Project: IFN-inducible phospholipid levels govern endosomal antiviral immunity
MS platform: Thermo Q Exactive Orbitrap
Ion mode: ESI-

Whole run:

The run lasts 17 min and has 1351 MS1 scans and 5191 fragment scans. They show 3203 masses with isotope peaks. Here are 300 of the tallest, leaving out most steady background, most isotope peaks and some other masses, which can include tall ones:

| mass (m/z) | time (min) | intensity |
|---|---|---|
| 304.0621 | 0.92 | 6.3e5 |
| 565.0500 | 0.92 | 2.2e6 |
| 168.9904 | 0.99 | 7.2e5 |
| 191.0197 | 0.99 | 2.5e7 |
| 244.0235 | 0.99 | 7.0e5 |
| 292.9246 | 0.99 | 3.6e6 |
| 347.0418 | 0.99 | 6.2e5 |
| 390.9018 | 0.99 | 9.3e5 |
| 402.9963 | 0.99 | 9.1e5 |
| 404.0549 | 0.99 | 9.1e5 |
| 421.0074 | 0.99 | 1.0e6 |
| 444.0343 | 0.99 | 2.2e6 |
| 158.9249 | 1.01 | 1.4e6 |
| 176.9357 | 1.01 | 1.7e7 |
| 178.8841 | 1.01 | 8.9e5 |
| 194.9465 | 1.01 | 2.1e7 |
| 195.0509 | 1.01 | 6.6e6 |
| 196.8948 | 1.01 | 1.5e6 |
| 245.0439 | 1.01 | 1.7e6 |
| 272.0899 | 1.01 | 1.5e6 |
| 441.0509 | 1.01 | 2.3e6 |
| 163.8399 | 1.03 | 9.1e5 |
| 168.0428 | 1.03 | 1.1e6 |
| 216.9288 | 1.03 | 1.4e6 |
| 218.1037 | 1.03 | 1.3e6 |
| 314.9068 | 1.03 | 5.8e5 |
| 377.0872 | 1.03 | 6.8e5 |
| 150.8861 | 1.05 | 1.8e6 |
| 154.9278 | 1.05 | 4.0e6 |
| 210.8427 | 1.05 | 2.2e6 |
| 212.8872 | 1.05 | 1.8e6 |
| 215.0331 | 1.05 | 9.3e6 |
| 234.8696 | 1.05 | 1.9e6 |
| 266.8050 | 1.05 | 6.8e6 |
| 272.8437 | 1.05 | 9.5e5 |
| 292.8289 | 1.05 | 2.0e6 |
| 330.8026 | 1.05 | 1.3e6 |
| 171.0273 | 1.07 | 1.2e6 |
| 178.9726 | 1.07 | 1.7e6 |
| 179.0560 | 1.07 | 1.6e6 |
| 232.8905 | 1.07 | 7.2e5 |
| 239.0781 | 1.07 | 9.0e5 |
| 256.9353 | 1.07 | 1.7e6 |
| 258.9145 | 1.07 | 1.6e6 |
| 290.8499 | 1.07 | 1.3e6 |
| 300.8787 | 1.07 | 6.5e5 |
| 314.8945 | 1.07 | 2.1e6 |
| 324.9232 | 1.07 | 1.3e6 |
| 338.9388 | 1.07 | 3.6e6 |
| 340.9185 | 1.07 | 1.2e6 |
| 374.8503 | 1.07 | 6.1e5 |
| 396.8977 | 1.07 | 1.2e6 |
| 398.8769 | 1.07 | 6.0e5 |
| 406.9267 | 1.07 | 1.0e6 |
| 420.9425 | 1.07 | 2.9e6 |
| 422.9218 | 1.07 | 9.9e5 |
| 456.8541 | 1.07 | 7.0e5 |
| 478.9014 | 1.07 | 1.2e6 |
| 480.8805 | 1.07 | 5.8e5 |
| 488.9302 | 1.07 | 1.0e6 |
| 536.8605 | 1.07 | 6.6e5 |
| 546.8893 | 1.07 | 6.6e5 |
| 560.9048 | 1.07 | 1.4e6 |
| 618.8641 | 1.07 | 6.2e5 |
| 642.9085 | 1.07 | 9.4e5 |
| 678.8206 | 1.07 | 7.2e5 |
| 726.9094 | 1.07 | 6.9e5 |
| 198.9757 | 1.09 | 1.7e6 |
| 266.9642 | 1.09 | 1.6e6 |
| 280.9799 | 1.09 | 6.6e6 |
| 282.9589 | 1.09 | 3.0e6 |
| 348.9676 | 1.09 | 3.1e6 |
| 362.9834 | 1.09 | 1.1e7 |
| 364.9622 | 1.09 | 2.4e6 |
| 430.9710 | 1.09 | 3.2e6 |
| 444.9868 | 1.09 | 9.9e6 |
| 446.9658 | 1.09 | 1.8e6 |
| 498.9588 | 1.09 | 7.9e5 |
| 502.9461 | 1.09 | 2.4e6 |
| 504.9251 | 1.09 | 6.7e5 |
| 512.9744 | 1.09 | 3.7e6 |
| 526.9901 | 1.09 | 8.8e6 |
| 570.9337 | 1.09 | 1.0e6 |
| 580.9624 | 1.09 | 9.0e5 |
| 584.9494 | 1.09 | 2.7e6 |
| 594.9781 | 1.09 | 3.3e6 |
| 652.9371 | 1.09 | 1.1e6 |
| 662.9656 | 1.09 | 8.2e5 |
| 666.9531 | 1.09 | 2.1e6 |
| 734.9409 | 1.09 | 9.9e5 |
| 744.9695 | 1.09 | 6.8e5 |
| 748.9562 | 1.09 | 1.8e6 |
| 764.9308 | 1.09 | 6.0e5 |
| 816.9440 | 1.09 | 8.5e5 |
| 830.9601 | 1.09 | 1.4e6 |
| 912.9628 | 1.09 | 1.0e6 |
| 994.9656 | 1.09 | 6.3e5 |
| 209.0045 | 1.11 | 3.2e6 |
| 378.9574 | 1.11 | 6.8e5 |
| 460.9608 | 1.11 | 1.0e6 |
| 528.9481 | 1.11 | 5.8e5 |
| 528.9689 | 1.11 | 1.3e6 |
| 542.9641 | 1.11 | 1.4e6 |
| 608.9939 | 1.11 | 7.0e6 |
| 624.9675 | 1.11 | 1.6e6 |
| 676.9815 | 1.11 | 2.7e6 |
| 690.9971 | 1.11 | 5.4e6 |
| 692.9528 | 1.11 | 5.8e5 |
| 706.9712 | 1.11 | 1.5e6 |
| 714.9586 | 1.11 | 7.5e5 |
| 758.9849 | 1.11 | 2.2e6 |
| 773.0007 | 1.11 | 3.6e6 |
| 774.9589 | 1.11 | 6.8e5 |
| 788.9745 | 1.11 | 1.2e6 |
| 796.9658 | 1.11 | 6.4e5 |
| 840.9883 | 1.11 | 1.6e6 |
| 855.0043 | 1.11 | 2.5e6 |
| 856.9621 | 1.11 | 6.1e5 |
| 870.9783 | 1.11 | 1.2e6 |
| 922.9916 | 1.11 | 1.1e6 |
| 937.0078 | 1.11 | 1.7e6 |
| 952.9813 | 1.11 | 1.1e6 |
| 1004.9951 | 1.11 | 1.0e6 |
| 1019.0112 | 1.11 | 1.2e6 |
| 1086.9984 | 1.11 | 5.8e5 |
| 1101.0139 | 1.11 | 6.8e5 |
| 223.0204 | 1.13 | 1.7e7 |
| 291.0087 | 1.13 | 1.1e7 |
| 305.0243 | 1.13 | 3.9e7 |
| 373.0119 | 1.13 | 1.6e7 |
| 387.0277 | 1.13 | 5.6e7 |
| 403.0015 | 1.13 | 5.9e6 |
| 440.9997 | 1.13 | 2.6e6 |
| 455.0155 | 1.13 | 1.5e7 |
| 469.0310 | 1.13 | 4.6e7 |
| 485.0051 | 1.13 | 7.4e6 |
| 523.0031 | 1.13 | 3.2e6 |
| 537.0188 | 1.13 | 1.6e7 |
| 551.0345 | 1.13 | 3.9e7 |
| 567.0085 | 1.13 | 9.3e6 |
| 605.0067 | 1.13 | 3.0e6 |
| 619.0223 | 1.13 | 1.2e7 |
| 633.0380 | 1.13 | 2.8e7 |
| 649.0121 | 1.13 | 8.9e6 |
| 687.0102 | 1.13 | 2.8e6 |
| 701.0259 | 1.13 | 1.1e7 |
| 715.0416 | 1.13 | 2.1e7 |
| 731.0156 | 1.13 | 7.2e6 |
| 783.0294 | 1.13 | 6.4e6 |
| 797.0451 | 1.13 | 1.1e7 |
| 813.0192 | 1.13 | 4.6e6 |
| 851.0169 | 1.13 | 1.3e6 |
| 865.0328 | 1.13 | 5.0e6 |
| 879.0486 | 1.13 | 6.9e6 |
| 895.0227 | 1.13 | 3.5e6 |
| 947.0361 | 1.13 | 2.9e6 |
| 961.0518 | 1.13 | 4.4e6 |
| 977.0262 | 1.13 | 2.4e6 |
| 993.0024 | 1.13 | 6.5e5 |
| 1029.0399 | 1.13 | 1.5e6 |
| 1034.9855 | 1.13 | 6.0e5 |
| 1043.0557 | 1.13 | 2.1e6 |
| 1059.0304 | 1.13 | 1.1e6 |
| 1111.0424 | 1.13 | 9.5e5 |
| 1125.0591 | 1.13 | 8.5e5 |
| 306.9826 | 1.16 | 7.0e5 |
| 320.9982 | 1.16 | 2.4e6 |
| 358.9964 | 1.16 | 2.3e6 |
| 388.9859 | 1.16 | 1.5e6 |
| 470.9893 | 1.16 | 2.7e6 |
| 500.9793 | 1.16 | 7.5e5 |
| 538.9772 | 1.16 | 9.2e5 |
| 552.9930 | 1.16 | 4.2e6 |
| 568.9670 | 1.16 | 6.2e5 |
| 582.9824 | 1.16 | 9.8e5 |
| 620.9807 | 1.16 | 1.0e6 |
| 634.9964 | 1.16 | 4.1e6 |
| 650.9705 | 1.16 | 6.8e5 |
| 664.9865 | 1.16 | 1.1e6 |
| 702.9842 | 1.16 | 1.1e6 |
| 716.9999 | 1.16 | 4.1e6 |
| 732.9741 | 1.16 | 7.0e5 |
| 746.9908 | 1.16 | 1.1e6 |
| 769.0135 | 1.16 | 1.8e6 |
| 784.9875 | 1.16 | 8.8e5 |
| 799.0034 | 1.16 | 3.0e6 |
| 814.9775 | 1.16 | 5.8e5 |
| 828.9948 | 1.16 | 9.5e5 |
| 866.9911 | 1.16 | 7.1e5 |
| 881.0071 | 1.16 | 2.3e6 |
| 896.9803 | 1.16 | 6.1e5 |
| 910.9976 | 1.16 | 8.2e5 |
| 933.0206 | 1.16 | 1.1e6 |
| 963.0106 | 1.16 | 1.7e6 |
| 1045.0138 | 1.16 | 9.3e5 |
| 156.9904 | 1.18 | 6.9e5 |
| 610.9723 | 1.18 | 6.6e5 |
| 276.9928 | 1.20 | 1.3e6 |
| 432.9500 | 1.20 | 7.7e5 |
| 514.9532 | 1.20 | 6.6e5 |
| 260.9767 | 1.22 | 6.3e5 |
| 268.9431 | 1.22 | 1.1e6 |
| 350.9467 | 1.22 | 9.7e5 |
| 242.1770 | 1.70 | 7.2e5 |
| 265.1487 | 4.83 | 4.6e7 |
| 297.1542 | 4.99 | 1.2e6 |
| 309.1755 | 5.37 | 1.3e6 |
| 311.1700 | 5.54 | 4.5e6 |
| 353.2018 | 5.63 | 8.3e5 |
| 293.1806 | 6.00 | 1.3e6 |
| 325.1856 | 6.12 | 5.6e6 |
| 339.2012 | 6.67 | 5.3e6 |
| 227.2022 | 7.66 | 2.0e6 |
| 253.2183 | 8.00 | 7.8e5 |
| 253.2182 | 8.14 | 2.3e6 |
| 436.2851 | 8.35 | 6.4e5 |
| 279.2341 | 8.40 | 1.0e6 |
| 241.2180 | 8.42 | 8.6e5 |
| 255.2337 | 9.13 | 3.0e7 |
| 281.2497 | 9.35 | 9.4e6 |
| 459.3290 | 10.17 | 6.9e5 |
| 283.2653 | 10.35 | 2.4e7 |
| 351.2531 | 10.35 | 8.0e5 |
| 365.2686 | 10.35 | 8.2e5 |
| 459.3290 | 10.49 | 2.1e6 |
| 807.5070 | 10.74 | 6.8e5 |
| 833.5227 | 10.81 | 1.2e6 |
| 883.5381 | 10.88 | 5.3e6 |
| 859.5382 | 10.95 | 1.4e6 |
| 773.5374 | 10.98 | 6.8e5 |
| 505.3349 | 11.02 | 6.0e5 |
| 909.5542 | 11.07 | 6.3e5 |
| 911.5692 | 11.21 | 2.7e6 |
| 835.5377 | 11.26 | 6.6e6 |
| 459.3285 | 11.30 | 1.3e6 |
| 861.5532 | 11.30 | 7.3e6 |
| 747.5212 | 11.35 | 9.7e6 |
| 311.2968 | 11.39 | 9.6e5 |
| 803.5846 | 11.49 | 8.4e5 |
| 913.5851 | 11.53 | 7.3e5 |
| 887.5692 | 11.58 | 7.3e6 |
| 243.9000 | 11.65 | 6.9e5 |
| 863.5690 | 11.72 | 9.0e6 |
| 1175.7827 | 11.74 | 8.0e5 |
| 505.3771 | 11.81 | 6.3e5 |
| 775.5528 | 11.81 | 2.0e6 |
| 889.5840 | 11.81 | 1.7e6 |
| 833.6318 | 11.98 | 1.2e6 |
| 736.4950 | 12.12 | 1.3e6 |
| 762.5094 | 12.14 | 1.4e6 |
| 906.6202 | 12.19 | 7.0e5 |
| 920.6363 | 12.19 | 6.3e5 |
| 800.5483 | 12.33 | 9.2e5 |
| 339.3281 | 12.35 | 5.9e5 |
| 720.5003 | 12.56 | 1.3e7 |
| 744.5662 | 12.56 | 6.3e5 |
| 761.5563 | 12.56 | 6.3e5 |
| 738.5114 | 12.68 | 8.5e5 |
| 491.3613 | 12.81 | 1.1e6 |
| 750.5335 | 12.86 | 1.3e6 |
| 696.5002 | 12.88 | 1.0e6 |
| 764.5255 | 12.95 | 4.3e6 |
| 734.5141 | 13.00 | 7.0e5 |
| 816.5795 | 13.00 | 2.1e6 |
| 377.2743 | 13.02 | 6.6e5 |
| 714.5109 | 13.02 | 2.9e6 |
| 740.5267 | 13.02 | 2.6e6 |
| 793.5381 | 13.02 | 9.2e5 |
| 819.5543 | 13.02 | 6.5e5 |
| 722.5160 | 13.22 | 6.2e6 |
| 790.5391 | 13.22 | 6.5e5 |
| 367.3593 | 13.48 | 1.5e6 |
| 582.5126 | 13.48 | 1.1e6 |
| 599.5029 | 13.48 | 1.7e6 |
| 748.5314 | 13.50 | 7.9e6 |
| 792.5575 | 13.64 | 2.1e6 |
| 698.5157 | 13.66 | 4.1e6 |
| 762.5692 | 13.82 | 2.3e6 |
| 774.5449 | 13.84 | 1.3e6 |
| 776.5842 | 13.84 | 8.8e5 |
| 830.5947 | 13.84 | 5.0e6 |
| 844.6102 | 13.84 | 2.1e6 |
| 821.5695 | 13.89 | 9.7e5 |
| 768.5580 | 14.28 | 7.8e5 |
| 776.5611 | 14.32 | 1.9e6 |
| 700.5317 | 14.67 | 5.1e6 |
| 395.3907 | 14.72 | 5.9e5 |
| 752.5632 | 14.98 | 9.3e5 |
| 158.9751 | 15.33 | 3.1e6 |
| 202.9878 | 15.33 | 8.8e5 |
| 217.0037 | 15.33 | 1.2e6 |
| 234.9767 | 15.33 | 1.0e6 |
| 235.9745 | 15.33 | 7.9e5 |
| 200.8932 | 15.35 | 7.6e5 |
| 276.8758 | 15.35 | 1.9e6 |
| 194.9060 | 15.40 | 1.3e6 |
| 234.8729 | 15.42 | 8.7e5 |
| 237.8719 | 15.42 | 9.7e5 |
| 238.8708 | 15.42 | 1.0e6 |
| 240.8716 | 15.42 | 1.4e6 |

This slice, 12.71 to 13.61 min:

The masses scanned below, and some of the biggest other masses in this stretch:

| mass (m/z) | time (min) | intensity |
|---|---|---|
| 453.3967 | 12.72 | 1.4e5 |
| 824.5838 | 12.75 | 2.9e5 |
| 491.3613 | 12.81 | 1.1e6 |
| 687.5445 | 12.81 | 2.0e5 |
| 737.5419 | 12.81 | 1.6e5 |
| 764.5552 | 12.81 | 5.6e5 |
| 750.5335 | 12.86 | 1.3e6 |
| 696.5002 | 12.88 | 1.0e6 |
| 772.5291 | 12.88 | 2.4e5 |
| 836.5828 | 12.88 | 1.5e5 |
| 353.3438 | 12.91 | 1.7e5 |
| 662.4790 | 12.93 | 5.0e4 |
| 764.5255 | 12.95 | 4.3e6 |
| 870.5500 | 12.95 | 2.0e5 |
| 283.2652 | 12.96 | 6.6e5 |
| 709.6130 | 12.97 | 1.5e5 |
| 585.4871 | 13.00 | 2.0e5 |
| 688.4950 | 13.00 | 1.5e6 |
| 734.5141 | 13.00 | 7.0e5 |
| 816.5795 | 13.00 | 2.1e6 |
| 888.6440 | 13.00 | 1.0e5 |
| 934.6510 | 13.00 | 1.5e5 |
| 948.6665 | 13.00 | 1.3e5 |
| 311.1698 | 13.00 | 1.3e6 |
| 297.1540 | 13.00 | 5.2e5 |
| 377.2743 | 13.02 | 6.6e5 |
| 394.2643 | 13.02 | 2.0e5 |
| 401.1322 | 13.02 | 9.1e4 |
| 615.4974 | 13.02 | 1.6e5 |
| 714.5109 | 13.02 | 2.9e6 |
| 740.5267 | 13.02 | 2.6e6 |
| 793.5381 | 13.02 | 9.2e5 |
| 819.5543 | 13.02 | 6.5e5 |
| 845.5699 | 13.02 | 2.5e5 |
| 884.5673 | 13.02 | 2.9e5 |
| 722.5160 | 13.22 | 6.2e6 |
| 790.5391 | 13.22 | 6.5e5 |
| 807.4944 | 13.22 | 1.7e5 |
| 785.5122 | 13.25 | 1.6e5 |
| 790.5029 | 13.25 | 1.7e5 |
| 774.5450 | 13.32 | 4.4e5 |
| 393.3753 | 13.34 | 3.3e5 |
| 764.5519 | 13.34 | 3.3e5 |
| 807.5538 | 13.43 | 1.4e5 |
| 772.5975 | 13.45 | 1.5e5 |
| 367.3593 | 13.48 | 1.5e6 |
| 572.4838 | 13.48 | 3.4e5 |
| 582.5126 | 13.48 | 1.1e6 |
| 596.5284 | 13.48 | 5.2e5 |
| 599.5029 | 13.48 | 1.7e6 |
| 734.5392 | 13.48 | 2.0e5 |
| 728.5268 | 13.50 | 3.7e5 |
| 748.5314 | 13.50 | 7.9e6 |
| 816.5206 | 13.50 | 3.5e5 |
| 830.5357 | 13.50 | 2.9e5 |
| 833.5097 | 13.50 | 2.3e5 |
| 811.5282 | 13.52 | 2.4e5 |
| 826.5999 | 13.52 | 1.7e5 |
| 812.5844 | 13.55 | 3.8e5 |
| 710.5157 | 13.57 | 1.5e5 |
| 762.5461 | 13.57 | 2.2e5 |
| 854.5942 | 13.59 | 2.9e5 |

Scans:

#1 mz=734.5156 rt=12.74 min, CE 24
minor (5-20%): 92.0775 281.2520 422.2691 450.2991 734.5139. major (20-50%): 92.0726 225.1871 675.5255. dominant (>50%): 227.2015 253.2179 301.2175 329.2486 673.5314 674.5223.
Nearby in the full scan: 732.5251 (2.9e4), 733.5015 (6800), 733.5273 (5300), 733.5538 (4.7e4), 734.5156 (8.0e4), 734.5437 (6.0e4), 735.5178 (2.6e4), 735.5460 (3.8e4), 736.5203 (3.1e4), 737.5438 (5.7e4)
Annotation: Ion formula probably C42H73NO7P-.
Peak assignments:
- 92.0726 = C3H10NO2-
- 225.1871 = C14H25O2-
- 227.2015 = C14H27O2-
- 253.2179 = C16H29O2-
- 301.2175 = C20H29O2-
- 329.2486 = C22H33O2-
- 422.2691 = C20H41NO6P-
- 450.2991 = C22H45NO6P-
- 734.5139 = C42H73NO7P- precursor

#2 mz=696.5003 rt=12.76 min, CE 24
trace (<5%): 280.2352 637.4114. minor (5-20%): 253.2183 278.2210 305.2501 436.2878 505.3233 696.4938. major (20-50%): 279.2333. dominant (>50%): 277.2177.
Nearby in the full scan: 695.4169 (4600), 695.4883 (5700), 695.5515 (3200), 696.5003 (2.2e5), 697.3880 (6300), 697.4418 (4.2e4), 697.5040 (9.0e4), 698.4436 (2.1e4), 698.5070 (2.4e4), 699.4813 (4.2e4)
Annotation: C39H71NO7P-; most likely C39H72NO7P as [M-H]-. No structure assigned. Estimated probability 0.94. Class: Glycerophospholipids.
Peak assignments:
- 253.2183 = C16H29O2-
- 277.2177 = C18H29O2-
- 279.2333 = C18H31O2-
- 305.2501 = C20H33O2-
- 696.4938 = C39H71NO7P- precursor

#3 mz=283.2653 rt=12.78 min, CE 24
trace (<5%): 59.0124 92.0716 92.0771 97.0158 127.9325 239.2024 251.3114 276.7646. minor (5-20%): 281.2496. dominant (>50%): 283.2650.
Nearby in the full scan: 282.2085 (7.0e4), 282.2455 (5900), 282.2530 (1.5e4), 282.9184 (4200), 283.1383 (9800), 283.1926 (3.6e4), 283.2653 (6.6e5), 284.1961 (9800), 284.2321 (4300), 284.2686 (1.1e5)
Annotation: C18H35O2-; most likely C18H36O2 as [M-H]-. No structure assigned.

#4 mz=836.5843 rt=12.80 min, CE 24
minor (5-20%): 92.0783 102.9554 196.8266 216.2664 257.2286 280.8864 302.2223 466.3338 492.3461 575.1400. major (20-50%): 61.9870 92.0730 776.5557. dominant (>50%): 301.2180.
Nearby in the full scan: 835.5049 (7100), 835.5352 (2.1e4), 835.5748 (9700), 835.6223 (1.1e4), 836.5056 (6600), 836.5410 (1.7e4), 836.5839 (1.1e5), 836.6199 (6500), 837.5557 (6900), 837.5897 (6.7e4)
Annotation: The ion is C47H83NO9P-.

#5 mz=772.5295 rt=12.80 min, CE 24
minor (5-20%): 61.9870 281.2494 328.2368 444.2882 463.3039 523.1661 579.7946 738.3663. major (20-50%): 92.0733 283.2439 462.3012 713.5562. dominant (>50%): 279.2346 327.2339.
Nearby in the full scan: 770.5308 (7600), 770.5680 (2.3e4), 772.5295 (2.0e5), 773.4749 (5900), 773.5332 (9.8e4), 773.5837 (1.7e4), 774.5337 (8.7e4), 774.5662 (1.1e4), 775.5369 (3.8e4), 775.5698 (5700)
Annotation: No confident formula. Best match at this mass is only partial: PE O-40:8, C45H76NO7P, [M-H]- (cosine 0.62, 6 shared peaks).

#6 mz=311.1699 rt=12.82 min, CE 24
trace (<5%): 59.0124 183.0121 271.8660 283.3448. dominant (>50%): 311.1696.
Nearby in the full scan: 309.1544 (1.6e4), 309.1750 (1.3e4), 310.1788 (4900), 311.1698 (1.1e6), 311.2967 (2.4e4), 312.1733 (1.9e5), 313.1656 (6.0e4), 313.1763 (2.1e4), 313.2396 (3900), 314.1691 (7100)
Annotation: C17H27O3S-; most likely C17H28O3S as [M-H]-. No structure assigned.

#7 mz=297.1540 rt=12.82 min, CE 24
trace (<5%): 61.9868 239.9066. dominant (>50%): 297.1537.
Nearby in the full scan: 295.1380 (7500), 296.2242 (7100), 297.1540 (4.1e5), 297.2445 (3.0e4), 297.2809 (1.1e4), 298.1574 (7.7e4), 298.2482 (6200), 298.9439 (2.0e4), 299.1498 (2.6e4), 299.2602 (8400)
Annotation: The ion is C16H25O3S-. A better scan would help confirm this.

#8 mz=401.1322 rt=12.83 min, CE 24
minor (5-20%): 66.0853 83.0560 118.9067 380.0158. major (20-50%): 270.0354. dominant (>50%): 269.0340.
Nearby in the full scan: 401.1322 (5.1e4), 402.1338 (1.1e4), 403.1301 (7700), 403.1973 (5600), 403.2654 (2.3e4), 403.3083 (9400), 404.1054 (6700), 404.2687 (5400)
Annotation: Ranked ion formulas (unconfirmed): C17H26N2O5PS- 0.37. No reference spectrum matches.

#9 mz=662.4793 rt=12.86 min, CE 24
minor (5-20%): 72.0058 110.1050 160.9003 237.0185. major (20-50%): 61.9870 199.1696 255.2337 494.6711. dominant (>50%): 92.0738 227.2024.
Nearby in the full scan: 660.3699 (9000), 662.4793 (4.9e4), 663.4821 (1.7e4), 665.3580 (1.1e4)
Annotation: The ion is C35H69NO8P-.

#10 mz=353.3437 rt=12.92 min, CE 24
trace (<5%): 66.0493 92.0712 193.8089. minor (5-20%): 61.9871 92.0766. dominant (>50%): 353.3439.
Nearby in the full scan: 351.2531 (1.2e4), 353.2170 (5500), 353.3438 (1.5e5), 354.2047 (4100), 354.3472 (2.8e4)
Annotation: Ion formula probably C23H45O2-.

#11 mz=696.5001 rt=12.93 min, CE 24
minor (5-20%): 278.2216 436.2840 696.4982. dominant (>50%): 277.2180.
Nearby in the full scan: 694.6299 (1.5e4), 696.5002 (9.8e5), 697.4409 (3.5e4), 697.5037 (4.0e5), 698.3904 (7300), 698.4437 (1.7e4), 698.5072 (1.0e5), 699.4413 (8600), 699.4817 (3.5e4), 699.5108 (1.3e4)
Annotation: C39H71NO7P-; most likely C39H72NO7P as [M-H]-. No structure assigned. Estimated probability 0.97. Class: Glycerophospholipids.
Peak assignments:
- 277.2180 = C18H29O2-
- 436.2840 = C21H43NO6P-
- 696.4982 = C39H71NO7P- precursor

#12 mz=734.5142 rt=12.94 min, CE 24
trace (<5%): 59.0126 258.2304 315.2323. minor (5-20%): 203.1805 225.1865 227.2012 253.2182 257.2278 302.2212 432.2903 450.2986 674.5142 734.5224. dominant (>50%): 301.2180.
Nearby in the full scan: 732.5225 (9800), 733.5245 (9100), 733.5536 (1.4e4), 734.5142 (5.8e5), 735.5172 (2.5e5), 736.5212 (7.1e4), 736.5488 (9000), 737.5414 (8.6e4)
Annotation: Ion formula probably C42H73NO7P-.
Peak assignments:
- 203.1805 = C15H23-
- 225.1865 = C14H25O2-
- 227.2012 = C14H27O2-
- 253.2182 = C16H29O2-
- 257.2278 = C19H29-
- 301.2180 = C20H29O2-
- 432.2903 = C22H43NO5P-
- 450.2986 = C22H45NO6P-
- 734.5224 = C42H73NO7P- precursor

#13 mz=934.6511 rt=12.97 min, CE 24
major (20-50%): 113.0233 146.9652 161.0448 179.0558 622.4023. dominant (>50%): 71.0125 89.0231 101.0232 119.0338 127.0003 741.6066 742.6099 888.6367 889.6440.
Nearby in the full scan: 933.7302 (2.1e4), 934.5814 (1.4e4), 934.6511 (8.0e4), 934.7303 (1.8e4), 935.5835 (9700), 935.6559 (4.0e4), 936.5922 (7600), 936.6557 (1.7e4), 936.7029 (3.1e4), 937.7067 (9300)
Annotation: Ion formula probably C49H92NO15-.

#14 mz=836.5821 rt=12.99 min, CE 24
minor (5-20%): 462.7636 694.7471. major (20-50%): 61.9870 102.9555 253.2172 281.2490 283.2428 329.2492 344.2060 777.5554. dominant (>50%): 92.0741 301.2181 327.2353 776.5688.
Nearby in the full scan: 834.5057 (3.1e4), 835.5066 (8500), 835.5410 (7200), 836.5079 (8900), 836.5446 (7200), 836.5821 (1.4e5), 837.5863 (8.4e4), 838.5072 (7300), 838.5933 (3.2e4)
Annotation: Ion formula probably C47H83NO9P-. A better scan would help confirm this.

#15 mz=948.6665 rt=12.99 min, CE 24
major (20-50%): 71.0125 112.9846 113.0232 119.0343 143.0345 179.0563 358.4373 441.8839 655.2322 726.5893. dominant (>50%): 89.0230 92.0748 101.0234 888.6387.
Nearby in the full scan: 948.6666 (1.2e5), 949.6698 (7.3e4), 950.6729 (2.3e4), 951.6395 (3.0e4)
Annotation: Ion formula probably C50H94NO15-.

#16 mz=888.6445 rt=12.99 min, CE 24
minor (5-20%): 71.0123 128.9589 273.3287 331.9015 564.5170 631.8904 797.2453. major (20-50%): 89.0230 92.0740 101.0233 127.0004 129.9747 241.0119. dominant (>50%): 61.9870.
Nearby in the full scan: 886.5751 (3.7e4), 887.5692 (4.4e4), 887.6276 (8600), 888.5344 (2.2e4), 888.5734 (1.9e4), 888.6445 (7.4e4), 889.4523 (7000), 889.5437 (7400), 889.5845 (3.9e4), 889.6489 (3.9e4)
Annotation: Comes out with scan 15, and the two masses fit one molecule, C48H91NO13, as [M+CH3COO]- there and [M-H]- here. So this ion is probably C48H90NO13-.

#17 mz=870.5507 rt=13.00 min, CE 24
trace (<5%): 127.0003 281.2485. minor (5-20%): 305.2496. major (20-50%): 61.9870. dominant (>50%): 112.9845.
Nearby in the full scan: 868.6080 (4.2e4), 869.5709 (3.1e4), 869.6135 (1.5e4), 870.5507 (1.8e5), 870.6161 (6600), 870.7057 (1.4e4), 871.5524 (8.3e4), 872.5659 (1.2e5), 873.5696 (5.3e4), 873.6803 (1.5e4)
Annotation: The ion is C44H82NNaO12P-. Another ion of the same compound would help confirm this.

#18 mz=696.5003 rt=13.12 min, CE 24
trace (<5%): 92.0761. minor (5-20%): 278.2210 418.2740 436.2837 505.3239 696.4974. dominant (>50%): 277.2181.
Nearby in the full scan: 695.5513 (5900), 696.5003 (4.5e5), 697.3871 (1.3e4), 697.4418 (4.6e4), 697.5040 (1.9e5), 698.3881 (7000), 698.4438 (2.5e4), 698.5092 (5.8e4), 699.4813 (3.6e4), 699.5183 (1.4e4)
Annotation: Likely the lipid PE O-34:4 (C39H72NO7P, [M-H]-). A better scan would help confirm this. Estimated probability 0.75.
Peak assignments:
- 277.2181 = C18H29O2-
- 418.2740 = C21H41NO5P-
- 436.2837 = C21H43NO6P-
- 696.4974 = C39H71NO7P- precursor

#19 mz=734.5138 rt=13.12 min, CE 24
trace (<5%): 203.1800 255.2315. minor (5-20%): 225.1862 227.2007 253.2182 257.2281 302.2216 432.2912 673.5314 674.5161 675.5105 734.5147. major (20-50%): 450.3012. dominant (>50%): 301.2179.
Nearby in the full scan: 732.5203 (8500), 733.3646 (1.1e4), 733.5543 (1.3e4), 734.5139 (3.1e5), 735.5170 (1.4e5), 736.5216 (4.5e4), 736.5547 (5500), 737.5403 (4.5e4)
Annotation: Ion formula probably C42H73NO7P-.
Peak assignments:
- 203.1800 = C15H23-
- 225.1862 = C14H25O2-
- 253.2182 = C16H29O2-
- 257.2281 = C19H29-
- 301.2179 = C20H29O2-
- 734.5147 = C42H73NO7P- precursor

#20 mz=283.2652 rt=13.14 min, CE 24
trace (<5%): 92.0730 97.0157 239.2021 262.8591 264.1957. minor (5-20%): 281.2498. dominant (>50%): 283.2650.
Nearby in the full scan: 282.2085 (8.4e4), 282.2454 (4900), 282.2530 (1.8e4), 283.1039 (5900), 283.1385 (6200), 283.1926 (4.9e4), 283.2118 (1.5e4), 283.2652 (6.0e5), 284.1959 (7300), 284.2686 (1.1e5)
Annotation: The ion is C18H35O2-. May be an in-source fragment.

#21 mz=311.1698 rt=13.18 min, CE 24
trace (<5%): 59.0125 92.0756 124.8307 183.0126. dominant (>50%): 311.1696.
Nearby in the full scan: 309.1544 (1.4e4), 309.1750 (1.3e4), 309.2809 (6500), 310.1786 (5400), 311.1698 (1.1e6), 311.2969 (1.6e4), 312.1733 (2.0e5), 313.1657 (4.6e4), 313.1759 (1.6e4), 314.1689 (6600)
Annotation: Ion formula probably C17H27O3S-.

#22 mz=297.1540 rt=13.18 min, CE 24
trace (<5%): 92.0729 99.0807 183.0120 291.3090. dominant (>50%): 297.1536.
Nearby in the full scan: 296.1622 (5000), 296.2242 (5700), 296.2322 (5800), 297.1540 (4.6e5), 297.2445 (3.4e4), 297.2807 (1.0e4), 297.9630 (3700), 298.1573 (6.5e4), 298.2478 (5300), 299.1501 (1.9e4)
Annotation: The ion is C16H25O3S-. A better scan would help confirm this.

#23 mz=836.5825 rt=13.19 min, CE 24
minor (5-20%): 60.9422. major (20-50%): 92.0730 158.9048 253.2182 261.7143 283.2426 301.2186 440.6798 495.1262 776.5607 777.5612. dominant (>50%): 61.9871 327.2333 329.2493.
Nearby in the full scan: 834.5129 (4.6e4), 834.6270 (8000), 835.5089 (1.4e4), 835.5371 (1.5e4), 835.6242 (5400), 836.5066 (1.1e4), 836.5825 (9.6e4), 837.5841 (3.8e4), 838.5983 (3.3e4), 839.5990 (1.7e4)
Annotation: Ion formula probably C47H83NO9P-. A better scan would help confirm this.

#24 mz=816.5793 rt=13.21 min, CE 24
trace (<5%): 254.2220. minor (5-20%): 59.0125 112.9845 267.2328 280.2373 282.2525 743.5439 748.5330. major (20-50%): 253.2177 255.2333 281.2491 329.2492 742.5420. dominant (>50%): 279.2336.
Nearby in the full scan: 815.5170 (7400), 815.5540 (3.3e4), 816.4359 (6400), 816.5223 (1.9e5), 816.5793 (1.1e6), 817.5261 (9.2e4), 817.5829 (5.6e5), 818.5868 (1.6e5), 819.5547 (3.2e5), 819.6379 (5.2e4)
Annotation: Level 3: PC 34:2 | C42H80NO8P | [M+CH3COO]-. Only the total of carbons and double bonds is known.
Peak assignments:
- 253.2177 = C16H29O2-
- 255.2333 = C16H31O2-
- 267.2328 = C17H31O2-
- 279.2336 = C18H31O2-
- 281.2491 = C18H33O2-
- 329.2492 = C22H33O2-
- 742.5420 = C41H77NO8P- (C3H6O2 lost)

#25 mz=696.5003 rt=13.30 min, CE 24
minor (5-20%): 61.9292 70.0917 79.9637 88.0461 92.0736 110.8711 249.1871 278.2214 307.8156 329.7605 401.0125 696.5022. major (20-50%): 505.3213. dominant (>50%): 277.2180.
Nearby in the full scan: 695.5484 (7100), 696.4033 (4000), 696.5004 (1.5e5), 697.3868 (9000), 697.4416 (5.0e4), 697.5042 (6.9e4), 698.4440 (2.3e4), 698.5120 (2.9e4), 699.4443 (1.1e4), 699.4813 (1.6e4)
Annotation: C39H71NO7P-; most likely C39H72NO7P as [M-H]-. No structure assigned. Estimated probability 0.91. Class: Glycerophospholipids.
Peak assignments:
- 249.1871 = C16H25O2-
- 277.2180 = C18H29O2-
- 696.5022 = C39H71NO7P- precursor

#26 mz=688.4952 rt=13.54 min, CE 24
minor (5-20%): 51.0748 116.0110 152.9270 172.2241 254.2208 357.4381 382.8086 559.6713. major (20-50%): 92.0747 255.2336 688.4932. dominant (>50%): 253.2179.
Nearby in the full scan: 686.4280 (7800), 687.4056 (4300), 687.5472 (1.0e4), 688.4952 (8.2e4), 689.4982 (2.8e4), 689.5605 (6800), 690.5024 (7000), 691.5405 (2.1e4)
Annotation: C37H71NO8P-; most likely C37H72NO8P as [M-H]-. No structure assigned. Estimated probability 0.93. Class: Glycerophospholipids.
Peak assignments:
- 253.2179 = C16H29O2-
- 255.2336 = C16H31O2-
- 688.4932 = C37H71NO8P- precursor

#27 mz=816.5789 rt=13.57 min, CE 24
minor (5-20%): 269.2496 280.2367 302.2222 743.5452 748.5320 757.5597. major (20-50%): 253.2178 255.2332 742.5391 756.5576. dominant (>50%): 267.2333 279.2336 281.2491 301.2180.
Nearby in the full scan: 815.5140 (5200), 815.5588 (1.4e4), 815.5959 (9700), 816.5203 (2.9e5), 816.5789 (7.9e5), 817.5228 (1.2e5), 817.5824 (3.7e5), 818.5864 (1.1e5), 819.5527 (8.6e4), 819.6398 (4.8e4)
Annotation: Ion formula probably C44H83NO10P-.
Peak assignments:
- 253.2178 = C16H29O2-
- 255.2332 = C16H31O2-
- 267.2333 = C17H31O2-
- 269.2496 = C17H33O2-
- 279.2336 = C18H31O2-
- 281.2491 = C18H33O2-
- 301.2180 = C20H29O2-
- 742.5391 = C41H77NO8P- (C3H6O2 lost)
- 748.5320 = C43H75NO7P-
- 756.5576 = C42H79NO8P- (C2H4O2 lost)

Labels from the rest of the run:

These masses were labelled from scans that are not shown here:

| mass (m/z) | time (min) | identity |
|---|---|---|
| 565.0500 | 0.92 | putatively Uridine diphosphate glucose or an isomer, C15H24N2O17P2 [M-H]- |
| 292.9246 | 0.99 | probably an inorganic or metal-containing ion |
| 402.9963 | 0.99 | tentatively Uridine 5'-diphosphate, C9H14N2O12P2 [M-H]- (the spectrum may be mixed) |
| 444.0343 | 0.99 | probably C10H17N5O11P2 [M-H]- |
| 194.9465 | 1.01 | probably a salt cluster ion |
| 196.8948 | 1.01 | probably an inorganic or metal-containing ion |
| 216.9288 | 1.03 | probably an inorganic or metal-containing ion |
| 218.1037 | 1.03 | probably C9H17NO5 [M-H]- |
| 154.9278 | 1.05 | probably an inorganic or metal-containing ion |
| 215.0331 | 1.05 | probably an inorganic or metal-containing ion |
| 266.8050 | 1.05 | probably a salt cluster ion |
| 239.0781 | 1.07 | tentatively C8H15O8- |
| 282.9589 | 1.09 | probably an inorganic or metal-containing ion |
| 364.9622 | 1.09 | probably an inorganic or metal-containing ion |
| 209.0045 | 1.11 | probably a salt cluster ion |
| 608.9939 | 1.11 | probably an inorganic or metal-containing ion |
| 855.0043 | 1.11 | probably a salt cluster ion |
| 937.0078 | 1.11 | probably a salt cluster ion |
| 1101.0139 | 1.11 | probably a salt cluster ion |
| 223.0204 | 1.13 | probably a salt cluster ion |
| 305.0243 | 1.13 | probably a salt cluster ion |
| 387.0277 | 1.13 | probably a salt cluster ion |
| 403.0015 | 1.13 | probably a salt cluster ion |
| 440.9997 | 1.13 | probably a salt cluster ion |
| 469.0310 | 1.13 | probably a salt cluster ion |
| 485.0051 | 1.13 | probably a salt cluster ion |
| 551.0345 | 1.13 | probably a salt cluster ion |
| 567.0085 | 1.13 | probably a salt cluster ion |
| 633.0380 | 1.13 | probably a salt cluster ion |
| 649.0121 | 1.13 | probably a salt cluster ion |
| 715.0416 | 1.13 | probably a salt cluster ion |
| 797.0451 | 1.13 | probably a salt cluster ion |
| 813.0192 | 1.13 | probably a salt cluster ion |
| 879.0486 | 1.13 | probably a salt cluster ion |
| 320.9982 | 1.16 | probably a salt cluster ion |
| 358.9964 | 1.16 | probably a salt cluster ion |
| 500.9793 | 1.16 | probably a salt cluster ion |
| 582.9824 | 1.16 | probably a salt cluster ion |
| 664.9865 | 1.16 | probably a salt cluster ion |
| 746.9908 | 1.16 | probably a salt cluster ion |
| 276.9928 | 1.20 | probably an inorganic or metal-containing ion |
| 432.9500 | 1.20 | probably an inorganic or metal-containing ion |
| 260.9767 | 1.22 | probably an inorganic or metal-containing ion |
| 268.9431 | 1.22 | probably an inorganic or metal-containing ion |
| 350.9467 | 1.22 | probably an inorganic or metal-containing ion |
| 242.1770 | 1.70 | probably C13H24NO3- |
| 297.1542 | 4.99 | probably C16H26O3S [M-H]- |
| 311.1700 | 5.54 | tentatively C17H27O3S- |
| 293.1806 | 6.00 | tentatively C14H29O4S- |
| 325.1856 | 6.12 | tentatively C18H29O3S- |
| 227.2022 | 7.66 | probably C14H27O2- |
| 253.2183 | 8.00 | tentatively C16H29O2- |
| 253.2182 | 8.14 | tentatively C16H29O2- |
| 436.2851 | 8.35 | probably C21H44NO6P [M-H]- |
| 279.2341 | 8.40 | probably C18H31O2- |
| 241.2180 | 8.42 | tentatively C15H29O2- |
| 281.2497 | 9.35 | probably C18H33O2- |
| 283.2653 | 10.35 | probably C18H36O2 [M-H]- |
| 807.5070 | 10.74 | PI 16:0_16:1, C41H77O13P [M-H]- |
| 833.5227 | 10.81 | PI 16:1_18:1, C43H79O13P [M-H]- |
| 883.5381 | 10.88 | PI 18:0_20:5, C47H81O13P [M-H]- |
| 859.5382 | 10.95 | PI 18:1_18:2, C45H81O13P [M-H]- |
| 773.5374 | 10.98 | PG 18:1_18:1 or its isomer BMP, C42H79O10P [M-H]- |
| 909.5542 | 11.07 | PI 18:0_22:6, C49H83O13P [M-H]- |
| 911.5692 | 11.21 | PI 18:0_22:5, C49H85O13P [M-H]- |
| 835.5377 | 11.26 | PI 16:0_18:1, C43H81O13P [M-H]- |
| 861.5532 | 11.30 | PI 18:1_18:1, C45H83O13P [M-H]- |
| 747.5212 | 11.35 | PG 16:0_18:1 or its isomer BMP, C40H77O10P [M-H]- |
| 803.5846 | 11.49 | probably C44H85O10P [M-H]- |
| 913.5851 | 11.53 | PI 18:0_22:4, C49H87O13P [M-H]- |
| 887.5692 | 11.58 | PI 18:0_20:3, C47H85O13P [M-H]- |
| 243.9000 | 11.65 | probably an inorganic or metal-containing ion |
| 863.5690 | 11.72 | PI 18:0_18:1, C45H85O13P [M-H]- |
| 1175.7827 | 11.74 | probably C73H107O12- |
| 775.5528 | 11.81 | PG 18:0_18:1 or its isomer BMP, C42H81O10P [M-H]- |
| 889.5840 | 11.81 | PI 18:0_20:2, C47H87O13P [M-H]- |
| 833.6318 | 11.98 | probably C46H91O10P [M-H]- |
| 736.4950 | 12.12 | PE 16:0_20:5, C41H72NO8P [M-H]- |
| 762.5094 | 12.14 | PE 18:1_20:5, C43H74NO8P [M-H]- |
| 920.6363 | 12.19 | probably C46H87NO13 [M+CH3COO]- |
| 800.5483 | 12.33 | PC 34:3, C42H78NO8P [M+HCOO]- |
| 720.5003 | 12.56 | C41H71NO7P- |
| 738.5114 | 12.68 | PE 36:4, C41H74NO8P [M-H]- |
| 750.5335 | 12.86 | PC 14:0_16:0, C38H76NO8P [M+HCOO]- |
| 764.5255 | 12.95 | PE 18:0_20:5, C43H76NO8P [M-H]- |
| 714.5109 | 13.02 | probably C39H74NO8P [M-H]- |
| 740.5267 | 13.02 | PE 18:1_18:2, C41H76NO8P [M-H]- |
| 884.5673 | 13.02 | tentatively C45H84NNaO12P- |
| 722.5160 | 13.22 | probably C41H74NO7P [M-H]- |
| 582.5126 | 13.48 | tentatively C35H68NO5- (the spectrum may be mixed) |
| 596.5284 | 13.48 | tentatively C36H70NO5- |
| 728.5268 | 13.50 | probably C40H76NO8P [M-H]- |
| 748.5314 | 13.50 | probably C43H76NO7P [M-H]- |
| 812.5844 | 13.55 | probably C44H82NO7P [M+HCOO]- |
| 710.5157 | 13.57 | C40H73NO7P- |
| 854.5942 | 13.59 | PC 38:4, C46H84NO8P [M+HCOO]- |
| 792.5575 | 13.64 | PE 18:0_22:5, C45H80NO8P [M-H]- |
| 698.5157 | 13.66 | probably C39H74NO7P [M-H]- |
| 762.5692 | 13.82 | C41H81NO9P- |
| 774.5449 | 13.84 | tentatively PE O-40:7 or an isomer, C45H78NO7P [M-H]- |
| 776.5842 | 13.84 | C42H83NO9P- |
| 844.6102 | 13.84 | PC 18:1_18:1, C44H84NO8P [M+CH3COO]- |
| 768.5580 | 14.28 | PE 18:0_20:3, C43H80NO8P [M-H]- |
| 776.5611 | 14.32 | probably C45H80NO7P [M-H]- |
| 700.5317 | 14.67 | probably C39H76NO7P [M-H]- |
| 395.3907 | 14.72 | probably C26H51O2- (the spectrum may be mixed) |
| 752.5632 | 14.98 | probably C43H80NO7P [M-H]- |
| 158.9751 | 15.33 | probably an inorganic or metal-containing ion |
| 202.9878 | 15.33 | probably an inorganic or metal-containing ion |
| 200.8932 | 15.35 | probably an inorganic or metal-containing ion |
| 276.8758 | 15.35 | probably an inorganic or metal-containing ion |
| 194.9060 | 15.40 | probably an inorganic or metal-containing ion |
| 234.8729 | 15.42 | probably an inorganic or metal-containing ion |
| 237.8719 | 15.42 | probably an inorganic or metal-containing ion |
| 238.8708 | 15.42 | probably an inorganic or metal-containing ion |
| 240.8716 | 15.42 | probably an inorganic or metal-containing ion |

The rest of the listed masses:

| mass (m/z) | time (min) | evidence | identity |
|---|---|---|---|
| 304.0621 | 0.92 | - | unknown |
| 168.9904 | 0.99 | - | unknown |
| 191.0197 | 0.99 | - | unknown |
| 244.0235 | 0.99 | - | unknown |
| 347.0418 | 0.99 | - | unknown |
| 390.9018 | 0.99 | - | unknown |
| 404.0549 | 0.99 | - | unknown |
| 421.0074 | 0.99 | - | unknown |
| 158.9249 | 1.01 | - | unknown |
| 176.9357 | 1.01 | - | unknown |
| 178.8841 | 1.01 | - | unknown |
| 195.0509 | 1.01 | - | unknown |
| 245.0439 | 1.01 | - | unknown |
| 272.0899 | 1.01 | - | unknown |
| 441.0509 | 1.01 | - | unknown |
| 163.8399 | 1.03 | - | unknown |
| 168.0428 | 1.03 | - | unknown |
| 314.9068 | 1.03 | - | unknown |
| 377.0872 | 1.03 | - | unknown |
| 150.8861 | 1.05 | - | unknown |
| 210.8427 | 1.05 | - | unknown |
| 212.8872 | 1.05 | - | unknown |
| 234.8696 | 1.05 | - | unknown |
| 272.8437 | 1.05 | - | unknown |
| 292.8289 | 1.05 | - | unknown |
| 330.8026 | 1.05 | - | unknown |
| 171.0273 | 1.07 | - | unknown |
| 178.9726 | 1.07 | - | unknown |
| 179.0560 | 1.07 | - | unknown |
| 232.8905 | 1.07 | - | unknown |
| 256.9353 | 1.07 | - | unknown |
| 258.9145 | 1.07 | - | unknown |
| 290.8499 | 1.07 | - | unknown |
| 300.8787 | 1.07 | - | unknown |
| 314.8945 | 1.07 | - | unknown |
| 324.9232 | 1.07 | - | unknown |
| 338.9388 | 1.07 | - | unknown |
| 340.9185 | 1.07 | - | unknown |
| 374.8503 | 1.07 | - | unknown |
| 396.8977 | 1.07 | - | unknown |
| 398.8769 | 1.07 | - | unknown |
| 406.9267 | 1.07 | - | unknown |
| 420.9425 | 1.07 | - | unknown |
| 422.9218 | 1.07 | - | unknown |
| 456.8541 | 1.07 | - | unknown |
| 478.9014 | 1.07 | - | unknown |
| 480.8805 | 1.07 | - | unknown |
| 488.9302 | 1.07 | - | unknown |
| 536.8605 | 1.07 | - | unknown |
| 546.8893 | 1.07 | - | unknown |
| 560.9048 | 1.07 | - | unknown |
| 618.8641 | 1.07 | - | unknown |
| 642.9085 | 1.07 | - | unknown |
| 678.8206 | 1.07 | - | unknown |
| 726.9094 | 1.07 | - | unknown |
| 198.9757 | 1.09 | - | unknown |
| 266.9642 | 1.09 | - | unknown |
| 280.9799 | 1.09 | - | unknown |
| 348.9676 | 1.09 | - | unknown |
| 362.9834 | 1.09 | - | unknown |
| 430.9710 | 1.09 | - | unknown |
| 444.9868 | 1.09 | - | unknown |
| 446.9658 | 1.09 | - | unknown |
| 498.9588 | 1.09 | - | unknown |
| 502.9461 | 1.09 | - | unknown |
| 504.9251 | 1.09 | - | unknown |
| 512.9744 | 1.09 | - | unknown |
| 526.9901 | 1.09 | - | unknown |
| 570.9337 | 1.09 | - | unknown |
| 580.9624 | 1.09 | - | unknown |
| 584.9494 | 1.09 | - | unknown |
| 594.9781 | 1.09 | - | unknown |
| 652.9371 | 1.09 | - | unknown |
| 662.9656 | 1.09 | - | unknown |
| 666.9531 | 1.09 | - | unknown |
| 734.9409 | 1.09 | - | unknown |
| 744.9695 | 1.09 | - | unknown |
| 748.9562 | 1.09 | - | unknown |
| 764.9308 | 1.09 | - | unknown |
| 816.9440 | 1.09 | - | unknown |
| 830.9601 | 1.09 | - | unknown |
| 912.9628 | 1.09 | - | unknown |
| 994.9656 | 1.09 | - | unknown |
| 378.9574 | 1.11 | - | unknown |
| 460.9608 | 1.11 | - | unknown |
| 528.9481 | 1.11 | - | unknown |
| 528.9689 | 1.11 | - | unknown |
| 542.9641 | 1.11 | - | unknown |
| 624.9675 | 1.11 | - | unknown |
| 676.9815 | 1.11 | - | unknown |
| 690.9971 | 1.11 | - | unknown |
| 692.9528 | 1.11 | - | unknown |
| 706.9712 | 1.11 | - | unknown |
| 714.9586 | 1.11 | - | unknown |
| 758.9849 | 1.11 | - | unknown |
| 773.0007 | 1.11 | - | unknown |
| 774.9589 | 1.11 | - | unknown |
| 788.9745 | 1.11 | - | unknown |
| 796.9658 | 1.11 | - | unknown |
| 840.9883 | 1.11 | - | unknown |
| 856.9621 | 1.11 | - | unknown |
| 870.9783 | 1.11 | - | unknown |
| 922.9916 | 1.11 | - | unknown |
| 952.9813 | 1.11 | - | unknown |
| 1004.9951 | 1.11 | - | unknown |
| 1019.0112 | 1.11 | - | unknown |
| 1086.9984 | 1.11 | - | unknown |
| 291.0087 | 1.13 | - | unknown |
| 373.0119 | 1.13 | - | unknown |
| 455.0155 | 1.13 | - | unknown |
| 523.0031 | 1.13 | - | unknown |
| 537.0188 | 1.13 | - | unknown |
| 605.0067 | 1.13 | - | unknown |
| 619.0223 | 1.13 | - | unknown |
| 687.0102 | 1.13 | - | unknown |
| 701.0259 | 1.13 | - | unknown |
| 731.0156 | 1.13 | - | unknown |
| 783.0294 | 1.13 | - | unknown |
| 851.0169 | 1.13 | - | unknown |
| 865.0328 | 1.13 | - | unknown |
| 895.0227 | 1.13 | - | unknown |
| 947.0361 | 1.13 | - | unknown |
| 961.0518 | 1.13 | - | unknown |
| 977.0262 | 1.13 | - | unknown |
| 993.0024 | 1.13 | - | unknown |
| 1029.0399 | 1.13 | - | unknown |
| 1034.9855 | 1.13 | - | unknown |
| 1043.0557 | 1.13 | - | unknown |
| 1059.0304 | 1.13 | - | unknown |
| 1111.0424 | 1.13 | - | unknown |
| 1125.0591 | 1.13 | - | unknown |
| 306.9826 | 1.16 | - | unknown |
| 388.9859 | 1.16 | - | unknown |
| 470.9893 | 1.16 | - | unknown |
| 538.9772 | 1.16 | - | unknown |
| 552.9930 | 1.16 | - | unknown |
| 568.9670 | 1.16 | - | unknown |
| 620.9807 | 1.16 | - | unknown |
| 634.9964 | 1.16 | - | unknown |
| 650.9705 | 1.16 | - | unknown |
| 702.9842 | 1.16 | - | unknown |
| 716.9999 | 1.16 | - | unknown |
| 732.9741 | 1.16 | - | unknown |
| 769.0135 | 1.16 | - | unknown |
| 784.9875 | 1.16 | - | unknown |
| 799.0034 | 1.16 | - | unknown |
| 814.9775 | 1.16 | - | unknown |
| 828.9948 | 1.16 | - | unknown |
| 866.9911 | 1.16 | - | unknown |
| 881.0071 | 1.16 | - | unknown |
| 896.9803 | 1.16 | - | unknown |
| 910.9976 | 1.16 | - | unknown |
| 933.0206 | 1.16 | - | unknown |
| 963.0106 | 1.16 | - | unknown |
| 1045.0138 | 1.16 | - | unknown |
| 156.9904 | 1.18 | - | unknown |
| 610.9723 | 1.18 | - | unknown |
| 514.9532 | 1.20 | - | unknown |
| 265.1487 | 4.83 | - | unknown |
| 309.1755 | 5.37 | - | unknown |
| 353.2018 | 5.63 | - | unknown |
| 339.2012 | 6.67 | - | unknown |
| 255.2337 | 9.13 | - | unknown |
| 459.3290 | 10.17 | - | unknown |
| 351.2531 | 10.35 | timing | probably [M-H+HCOONa]- of the molecule that gives 283.2653 (C18H36O2) |
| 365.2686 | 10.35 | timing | probably [M-H+CH3COONa]- of the molecule that gives 283.2653 (C18H36O2) |
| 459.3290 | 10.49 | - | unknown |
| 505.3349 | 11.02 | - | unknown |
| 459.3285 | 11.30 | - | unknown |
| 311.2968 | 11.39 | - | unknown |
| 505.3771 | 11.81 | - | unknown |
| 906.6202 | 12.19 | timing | probably [M+HCOO]- of the molecule that gives 920.6363 (C46H87NO13) |
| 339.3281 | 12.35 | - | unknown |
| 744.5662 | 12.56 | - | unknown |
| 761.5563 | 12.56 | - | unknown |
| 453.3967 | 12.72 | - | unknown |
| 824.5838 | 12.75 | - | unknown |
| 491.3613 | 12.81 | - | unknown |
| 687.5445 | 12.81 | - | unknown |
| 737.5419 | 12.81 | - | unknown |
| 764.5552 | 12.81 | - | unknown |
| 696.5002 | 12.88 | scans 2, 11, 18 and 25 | likely PE O-34:4, C39H72NO7P [M-H]- |
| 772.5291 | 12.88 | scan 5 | unknown |
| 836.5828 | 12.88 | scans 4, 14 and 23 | probably C47H83NO9P- |
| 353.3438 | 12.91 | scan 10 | tentatively C23H45O2- |
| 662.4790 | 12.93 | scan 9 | probably C35H69NO8P- |
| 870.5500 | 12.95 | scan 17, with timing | probably C44H82NNaO12P-, though it may just be [M+CF3COO]- of the molecule that gives 816.5795 (PC 34:2) |
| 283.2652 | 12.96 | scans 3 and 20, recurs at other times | probably C18H36O2 [M-H]- (perhaps background, or a peak's tail) |
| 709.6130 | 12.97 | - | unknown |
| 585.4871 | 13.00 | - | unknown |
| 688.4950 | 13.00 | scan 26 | probably C37H72NO8P [M-H]- |
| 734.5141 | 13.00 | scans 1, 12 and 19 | tentatively C42H73NO7P- |
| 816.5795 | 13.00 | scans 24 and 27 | PC 34:2, C42H80NO8P [M+CH3COO]- |
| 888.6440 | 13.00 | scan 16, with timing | probably [M-H]- of the molecule that gives 948.6665 (tentatively C48H91NO13) |
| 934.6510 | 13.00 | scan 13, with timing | probably [M+HCOO]- of the molecule that gives 948.6665 (tentatively C48H91NO13) |
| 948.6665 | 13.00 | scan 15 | tentatively C50H94NO15-, which with 888.6440 and 934.6510 fits [M+CH3COO]- of C48H91NO13 |
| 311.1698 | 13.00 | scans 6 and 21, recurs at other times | probably C17H28O3S [M-H]- (perhaps background, or a peak's tail) |
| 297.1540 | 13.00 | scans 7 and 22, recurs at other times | probably C16H25O3S- (perhaps background, or a peak's tail) |
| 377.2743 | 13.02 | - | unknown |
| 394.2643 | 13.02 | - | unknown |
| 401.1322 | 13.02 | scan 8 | unknown |
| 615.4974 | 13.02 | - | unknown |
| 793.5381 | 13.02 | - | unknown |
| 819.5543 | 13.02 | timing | probably [M+NO3]- of the molecule that gives 816.5795 (PC 34:2) |
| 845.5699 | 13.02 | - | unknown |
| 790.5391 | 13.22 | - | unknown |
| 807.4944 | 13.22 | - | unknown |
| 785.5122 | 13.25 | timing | probably [M+NO3]- of the molecule that gives 722.5160 (C41H74NO7P) |
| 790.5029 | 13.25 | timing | probably [M-H+HCOONa]- of the molecule that gives 722.5160 (C41H74NO7P) |
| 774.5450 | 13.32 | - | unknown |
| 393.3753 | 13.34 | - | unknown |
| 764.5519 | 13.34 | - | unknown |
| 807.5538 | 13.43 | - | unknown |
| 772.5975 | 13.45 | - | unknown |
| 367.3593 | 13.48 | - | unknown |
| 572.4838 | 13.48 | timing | probably [M+Cl]- of the molecule that gives 582.5126 (tentatively C34H67NO3) |
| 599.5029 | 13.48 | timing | probably [M+NO3]- of the molecule that gives 582.5126 (tentatively C34H67NO3) |
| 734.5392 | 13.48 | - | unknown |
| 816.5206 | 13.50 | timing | probably [M-H+HCOONa]- of the molecule that gives 748.5314 (C43H76NO7P) |
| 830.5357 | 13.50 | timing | probably [M-H+CH3COONa]- of the molecule that gives 748.5314 (C43H76NO7P) |
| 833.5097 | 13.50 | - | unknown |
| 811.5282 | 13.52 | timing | probably [M+NO3]- of the molecule that gives 748.5314 (C43H76NO7P) |
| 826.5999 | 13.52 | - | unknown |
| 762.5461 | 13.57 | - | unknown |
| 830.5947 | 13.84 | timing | probably [M+HCOO]- of the molecule that gives 844.6102 (PC 18:1_18:1) |
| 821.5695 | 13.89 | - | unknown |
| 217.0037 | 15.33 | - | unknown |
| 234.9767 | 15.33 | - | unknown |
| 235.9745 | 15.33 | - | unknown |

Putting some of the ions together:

- At 10.35 min, 3 masses probably come from one molecule, C18H36O2: 283.2653 [M-H]-, 351.2531 [M-H+HCOONa]- and 365.2686 [M-H+CH3COONa]-.
- At 12.19 min, 2 masses probably come from one molecule, C46H87NO13: 920.6363 [M+CH3COO]- and 906.6202 [M+HCOO]-.
- At 13.00 min, 2 masses probably come from one molecule, PC 34:2 (C42H80NO8P): 816.5795 [M+CH3COO]- and 819.5543 [M+NO3]-.
- At 13.00 min, 3 masses probably come from one molecule, C48H91NO13: 948.6665 [M+CH3COO]-, 888.6440 [M-H]- and 934.6510 [M+HCOO]-.
- At 13.22 min, 3 masses probably come from one molecule, C41H74NO7P: 722.5160 [M-H]-, 785.5122 [M+NO3]- and 790.5029 [M-H+HCOONa]-.
- At 13.48 min, 3 masses probably come from one molecule, C34H67NO3: 582.5126 [M+HCOO]-, 572.4838 [M+Cl]- and 599.5029 [M+NO3]-.
- At 13.50 min, 4 masses probably come from one molecule, C43H76NO7P: 748.5314 [M-H]-, 811.5282 [M+NO3]-, 816.5206 [M-H+HCOONa]- and 830.5357 [M-H+CH3COONa]-.
- At 13.84 min, 2 masses probably come from one molecule, PC 18:1_18:1 (C44H84NO8P): 844.6102 [M+CH3COO]- and 830.5947 [M+HCOO]-.